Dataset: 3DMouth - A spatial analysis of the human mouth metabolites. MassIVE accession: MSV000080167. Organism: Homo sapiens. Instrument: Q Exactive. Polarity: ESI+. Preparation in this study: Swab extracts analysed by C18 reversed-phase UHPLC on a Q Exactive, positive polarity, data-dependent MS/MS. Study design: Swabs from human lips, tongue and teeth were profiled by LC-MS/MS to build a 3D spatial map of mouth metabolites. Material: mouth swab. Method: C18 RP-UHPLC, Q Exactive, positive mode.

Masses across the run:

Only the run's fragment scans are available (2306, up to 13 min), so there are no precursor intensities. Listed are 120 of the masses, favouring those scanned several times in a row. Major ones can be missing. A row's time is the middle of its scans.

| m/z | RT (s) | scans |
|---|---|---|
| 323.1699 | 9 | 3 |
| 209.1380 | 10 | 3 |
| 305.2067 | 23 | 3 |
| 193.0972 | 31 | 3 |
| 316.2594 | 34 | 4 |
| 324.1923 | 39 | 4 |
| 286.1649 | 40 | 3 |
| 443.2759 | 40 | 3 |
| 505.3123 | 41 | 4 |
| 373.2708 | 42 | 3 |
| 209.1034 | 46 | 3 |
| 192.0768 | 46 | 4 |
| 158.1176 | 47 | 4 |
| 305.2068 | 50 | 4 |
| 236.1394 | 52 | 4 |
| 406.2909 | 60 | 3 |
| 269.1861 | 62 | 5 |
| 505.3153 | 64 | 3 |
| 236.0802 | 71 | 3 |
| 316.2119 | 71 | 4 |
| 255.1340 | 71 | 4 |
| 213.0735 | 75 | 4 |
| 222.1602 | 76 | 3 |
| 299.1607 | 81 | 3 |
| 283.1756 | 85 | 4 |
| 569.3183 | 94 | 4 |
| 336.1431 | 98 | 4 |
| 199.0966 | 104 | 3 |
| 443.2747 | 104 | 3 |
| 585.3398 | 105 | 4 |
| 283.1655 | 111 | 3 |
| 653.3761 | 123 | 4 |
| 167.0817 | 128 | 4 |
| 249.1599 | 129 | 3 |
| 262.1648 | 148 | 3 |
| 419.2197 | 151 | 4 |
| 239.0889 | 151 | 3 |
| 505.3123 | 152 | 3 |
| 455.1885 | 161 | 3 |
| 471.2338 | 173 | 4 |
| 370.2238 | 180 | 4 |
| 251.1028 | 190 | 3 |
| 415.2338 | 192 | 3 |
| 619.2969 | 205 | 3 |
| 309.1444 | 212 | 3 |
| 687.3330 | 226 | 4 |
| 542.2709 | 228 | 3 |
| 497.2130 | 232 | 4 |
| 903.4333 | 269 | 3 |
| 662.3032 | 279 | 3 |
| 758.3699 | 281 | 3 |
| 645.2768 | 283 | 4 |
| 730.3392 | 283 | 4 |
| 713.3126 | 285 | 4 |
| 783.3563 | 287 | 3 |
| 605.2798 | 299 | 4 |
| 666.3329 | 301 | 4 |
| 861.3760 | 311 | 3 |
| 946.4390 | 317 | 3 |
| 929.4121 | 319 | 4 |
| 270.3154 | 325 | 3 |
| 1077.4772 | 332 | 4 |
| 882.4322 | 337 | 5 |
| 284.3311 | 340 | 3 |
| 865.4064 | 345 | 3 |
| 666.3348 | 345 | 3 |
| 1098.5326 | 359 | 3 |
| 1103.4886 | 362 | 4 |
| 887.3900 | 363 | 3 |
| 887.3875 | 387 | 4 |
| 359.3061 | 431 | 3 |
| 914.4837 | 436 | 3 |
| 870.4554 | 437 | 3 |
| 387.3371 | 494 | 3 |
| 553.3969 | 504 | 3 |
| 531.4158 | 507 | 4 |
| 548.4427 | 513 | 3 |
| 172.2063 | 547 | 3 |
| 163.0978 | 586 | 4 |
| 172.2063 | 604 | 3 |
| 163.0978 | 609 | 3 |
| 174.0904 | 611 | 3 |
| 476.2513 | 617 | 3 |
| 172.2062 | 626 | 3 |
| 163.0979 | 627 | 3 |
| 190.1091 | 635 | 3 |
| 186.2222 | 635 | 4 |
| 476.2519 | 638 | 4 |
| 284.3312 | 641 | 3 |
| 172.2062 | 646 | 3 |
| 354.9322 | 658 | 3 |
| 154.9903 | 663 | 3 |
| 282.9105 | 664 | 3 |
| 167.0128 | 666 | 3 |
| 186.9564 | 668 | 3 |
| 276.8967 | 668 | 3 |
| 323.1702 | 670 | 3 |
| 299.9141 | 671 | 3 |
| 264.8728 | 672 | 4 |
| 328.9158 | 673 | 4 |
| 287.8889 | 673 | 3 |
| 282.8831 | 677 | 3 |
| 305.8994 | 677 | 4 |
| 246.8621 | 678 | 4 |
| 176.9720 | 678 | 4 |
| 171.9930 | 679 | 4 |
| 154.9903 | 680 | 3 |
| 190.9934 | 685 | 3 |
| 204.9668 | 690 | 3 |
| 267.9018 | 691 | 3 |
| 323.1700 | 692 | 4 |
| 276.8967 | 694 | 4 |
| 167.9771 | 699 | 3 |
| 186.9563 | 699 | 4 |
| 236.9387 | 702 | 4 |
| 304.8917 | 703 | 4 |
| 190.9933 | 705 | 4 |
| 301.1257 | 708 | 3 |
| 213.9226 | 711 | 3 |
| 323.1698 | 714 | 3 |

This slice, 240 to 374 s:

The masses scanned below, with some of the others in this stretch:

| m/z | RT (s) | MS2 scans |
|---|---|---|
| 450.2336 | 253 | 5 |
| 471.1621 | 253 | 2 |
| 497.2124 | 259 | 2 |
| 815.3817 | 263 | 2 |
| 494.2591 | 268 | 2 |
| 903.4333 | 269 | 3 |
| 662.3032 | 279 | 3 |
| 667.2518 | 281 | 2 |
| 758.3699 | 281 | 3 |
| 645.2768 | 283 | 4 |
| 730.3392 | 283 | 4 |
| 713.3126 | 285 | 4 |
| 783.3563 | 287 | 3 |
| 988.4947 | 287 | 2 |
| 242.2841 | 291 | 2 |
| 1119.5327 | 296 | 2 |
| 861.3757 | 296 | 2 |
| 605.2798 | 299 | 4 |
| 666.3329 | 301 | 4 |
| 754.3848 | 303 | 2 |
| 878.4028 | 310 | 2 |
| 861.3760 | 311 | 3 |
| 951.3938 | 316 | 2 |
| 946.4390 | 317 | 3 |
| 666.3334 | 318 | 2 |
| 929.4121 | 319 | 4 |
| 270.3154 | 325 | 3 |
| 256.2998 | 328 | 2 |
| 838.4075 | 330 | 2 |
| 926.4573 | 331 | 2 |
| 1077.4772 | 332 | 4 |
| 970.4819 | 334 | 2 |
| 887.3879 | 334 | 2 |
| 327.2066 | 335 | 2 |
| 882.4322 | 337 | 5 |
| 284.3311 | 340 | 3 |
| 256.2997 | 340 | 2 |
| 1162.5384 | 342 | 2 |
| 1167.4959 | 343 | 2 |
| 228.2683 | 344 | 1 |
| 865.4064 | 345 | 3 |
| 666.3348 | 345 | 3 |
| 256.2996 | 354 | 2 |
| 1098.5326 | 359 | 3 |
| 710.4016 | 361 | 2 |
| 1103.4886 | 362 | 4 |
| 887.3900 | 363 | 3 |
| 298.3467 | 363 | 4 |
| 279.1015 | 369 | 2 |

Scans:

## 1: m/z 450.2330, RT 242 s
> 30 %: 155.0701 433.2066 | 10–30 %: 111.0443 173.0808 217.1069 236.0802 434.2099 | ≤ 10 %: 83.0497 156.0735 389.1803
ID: [M+NH4]+ of C20H32O10, probably 1,4,7,14,17,20-hexaoxacyclohexacosane-8,13,21,26-tetrone, O=C1CCCCC(=O)OCCOCCOC(=O)CCCCC(=O)OCCOCCO1. Confidence 0.74.
Peak assignments: 83.0497: C5H7O+; 111.0443: C6H7O2+; 173.0808: C8H13O4+; 217.1069: C10H17O5+; 389.1803: C18H29O9+ (loss of C2H7NO); 433.2066: C20H33O10+ (loss of NH3)
Chance of each structure for C20H32O10 [M+NH4]+: 1,4,7,14,17,20-hexaoxacyclohexacosane-8,13,21,26-tetrone, O=C1CCCCC(=O)OCCOCCOC(=O)CCCCC(=O)OCCOCCO1: 74%; something else: 26%

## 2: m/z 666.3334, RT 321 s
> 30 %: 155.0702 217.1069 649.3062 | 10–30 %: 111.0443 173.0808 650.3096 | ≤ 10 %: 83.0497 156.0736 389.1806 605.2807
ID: C30H52NO15+; most likely C30H48O15 as [M+NH4]+. No structure assigned. Confidence 0.96.
Peak assignments: 83.0497: C5H7O+; 111.0443: C6H7O2+; 173.0808: C8H13O4+; 217.1069: C10H17O5+; 389.1806: C18H29O9+; 605.2807: C28H45O14+ (loss of C2H7NO); 649.3062: C30H49O15+ (loss of NH3)
Chance of each structure for C30H48O15 [M+NH4]+: O=C1CCCCC(=O)OCCOCCOC(=O)CCCCC(=O)OCCOCCOC(=O)CCCCC(=O)OCCOCCO1 (in silico): 21%; something else: 79%

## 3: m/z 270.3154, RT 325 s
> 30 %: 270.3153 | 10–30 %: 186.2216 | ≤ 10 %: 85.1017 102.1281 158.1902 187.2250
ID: The ion is C18H40N+. Confidence 1.00.
Peak assignments: 85.1017: C6H13+ (loss of C12H27N); 102.1281: C6H16N+ (loss of C12H24); 158.1902: C10H24N+ (loss of C8H16); 186.2216: C12H28N+ (loss of C6H12); 270.3153: C18H40N+ precursor

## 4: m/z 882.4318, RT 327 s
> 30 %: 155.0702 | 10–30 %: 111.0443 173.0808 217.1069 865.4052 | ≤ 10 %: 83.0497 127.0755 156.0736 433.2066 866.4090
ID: C40H68NO20+; most likely C40H64O20 as [M+NH4]+. No structure assigned. Confidence 0.92.
Peak assignments: 83.0497: C5H7O+; 111.0443: C6H7O2+; 127.0755: C7H11O2+; 173.0808: C8H13O4+; 217.1069: C10H17O5+; 865.4052: C40H65O20+ (loss of NH3); 866.4090: C39H64NO20+ (loss of CH4)

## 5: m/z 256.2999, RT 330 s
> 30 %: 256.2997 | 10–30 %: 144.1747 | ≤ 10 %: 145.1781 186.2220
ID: The ion is C17H38N+. Confidence 1.00. Likely class: Organonitrogen compounds.
Peak assignments: 144.1747: C9H22N+ (loss of C8H16); 186.2220: C12H28N+ (loss of C5H10); 256.2997: C17H38N+ precursor

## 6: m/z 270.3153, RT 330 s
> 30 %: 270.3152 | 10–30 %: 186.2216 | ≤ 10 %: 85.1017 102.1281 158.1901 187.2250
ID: The ion is C18H40N+. Confidence 1.00. Likely class: Organonitrogen compounds.
Peak assignments: 85.1017: C6H13+ (loss of C12H27N); 102.1281: C6H16N+ (loss of C12H24); 158.1901: C10H24N+ (loss of C8H16); 186.2216: C12H28N+ (loss of C6H12); 270.3152: C18H40N+ precursor

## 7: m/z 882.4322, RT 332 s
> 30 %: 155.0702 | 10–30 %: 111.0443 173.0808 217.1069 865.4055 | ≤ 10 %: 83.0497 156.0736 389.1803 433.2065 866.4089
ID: C40H68NO20+; most likely C40H64O20 as [M+NH4]+. No structure assigned. Confidence 0.92.
Peak assignments: 83.0497: C5H7O+; 111.0443: C6H7O2+; 173.0808: C8H13O4+; 217.1069: C10H17O5+; 865.4055: C40H65O20+ (loss of NH3); 866.4089: C39H64NO20+ (loss of CH4)

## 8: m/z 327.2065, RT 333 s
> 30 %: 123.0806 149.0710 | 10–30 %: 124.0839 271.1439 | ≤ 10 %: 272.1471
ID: C20H27N2O2+; most likely C20H26N2O2 as [M+H]+. No structure assigned. Confidence 0.97.
Peak assignments: 123.0806: C8H11O+; 149.0710: C8H9N2O+ (loss of C12H18O); 271.1439: C16H19N2O2+ (loss of C4H8)

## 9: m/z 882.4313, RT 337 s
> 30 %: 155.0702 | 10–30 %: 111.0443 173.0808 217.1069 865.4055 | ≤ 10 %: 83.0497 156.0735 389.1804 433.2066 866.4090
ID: C40H68NO20+; most likely C40H64O20 as [M+NH4]+. No structure assigned. Confidence 0.92.
Peak assignments: 83.0497: C5H7O+; 111.0443: C6H7O2+; 173.0808: C8H13O4+; 217.1069: C10H17O5+; 865.4055: C40H65O20+ (loss of NH3); 866.4090: C39H64NO20+ (loss of CH4)

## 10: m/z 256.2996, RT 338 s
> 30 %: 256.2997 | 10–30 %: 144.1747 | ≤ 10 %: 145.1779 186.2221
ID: The ion is C17H38N+. Confidence 1.00. Likely class: Organonitrogen compounds.
Peak assignments: 144.1747: C9H22N+ (loss of C8H16); 186.2221: C12H28N+ (loss of C5H10); 256.2997: C17H38N+ precursor

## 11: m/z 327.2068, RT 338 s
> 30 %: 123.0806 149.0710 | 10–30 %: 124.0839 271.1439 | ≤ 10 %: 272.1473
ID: C20H27N2O2+; most likely C20H26N2O2 as [M+H]+. No structure assigned. Confidence 0.97.
Peak assignments: 123.0806: C8H11O+; 149.0710: C8H9N2O+ (loss of C12H18O); 271.1439: C16H19N2O2+ (loss of C4H8)

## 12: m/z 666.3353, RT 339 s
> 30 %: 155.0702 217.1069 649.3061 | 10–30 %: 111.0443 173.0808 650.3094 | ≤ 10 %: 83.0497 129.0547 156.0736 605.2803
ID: C30H52NO15+; most likely C30H48O15 as [M+NH4]+. No structure assigned. Confidence 0.96.
Peak assignments: 83.0497: C5H7O+; 111.0443: C6H7O2+; 129.0547: C6H9O3+; 173.0808: C8H13O4+; 217.1069: C10H17O5+; 605.2803: C28H45O14+ (loss of C2H7NO); 649.3061: C30H49O15+ (loss of NH3)
Chance of each structure for C30H48O15 [M+NH4]+: O=C1CCCCC(=O)OCCOCCOC(=O)CCCCC(=O)OCCOCCOC(=O)CCCCC(=O)OCCOCCO1 (in silico): 21%; something else: 79%

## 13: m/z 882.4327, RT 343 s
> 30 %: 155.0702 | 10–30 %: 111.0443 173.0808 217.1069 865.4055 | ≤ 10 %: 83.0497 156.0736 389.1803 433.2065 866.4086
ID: C40H68NO20+; most likely C40H64O20 as [M+NH4]+. No structure assigned. Confidence 0.92.
Peak assignments: 83.0497: C5H7O+; 111.0443: C6H7O2+; 173.0808: C8H13O4+; 217.1069: C10H17O5+; 865.4055: C40H65O20+ (loss of NH3); 866.4086: C39H64NO20+ (loss of CH4)

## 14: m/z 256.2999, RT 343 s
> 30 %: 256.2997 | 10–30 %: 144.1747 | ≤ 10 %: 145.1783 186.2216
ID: The ion is C17H38N+. Confidence 1.00.
Peak assignments: 144.1747: C9H22N+ (loss of C8H16); 186.2216: C12H28N+ (loss of C5H10); 256.2997: C17H38N+ precursor

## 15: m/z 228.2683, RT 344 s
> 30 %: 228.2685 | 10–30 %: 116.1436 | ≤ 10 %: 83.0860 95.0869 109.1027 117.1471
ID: The ion is C15H34N+. Confidence 0.98.
Peak assignments: 83.0860: C6H11+; 116.1436: C7H18N+ (loss of C8H16); 228.2685: C15H34N+ precursor

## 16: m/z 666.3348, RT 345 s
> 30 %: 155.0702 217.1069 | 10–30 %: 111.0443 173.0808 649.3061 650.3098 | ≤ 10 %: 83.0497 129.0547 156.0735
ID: C30H52NO15+; most likely C30H48O15 as [M+NH4]+. No structure assigned. Confidence 0.96.
Peak assignments: 83.0497: C5H7O+; 111.0443: C6H7O2+; 129.0547: C6H9O3+; 173.0808: C8H13O4+; 217.1069: C10H17O5+; 649.3061: C30H49O15+ (loss of NH3)
Chance of each structure for C30H48O15 [M+NH4]+: O=C1CCCCC(=O)OCCOCCOC(=O)CCCCC(=O)OCCOCCOC(=O)CCCCC(=O)OCCOCCO1 (in silico): 21%; something else: 79%

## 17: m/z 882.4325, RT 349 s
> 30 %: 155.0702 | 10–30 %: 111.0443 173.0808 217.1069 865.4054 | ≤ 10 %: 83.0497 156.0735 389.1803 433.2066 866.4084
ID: C40H68NO20+; most likely C40H64O20 as [M+NH4]+. No structure assigned. Confidence 0.92.
Peak assignments: 83.0497: C5H7O+; 111.0443: C6H7O2+; 173.0808: C8H13O4+; 217.1069: C10H17O5+; 865.4054: C40H65O20+ (loss of NH3); 866.4084: C39H64NO20+ (loss of CH4)

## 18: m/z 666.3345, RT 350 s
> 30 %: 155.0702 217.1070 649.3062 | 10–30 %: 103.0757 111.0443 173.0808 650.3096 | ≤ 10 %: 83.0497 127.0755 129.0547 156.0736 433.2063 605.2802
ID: C30H52NO15+; most likely C30H48O15 as [M+NH4]+. No structure assigned. Confidence 0.96.
Peak assignments: 83.0497: C5H7O+; 103.0757: C5H11O2+; 111.0443: C6H7O2+; 127.0755: C7H11O2+; 129.0547: C6H9O3+; 173.0808: C8H13O4+; 217.1070: C10H17O5+; 433.2063: C20H33O10+; 605.2802: C28H45O14+ (loss of C2H7NO); 649.3062: C30H49O15+ (loss of NH3)
Chance of each structure for C30H48O15 [M+NH4]+: O=C1CCCCC(=O)OCCOCCOC(=O)CCCCC(=O)OCCOCCOC(=O)CCCCC(=O)OCCOCCO1 (in silico): 21%; something else: 79%

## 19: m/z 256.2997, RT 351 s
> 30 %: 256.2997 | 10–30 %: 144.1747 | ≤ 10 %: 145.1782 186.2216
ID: The ion is C17H38N+. Confidence 1.00.
Peak assignments: 144.1747: C9H22N+ (loss of C8H16); 186.2216: C12H28N+ (loss of C5H10); 256.2997: C17H38N+ precursor

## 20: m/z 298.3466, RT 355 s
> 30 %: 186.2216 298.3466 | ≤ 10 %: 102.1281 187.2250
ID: The ion is C20H44N+. Confidence 0.97.
Peak assignments: 102.1281: C6H16N+ (loss of C14H28); 186.2216: C12H28N+ (loss of C8H16); 298.3466: C20H44N+ precursor

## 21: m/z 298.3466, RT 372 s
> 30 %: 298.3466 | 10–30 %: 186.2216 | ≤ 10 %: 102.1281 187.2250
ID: The ion is C20H44N+. Confidence 0.97. Likely class: Organonitrogen compounds.
Peak assignments: 102.1281: C6H16N+ (loss of C14H28); 186.2216: C12H28N+ (loss of C8H16); 298.3466: C20H44N+ precursor

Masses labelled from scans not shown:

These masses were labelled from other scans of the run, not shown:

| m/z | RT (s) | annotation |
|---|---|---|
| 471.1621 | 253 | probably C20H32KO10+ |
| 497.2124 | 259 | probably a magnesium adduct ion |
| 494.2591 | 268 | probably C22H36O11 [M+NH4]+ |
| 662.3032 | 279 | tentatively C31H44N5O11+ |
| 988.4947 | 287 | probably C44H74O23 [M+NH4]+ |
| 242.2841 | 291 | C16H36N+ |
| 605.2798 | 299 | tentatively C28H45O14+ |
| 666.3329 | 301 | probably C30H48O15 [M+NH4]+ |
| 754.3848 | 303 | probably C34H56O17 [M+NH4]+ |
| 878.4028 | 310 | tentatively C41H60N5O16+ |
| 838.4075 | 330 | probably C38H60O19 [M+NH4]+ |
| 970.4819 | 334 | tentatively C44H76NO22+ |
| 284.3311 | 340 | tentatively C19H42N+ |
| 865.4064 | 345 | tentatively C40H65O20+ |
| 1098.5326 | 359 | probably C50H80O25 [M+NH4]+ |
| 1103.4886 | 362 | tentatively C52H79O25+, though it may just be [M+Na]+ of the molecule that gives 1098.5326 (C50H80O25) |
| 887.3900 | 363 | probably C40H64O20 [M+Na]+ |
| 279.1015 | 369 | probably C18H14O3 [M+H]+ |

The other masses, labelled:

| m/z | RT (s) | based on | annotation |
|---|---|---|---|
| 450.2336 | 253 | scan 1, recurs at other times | likely 1,4,7,14,17,20-hexaoxacyclohexacosane-8,13,21,26-tetrone, C20H32O10 [M+NH4]+, usually a lab contaminant (perhaps background, or a peak's tail) |
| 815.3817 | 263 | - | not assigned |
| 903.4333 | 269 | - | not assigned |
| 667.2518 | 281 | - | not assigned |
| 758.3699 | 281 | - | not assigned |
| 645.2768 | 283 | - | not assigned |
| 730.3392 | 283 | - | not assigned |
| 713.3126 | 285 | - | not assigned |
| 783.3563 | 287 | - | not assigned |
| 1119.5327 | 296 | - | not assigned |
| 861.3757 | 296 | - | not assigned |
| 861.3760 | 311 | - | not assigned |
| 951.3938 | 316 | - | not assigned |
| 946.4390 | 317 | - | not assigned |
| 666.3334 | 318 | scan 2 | probably C30H48O15 [M+NH4]+ |
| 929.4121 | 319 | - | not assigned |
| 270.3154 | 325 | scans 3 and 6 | C18H40N+ |
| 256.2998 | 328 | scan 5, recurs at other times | C17H38N+ (perhaps background, or a peak's tail) |
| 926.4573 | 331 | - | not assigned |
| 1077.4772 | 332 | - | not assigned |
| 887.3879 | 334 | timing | probably [M+Na]+ of the molecule that gives 882.4322 (C40H64O20) |
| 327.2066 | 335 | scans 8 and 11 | probably C20H26N2O2 [M+H]+ |
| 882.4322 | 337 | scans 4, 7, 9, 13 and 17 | probably C40H64O20 [M+NH4]+ |
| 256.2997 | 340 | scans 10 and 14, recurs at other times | C17H38N+ (perhaps background, or a peak's tail) |
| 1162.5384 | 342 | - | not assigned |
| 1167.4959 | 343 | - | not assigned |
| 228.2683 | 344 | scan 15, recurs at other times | C15H34N+ (perhaps background, or a peak's tail) |
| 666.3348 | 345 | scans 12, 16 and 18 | probably C30H48O15 [M+NH4]+ |
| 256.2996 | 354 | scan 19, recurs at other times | C17H38N+ (perhaps background, or a peak's tail) |
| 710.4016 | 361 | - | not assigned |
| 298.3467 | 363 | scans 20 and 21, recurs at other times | C20H44N+ (perhaps background, or a peak's tail) |

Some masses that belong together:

- At 337 s, 2 masses probably come from one molecule, C40H64O20: 882.4322 [M+NH4]+ and 887.3879 [M+Na]+.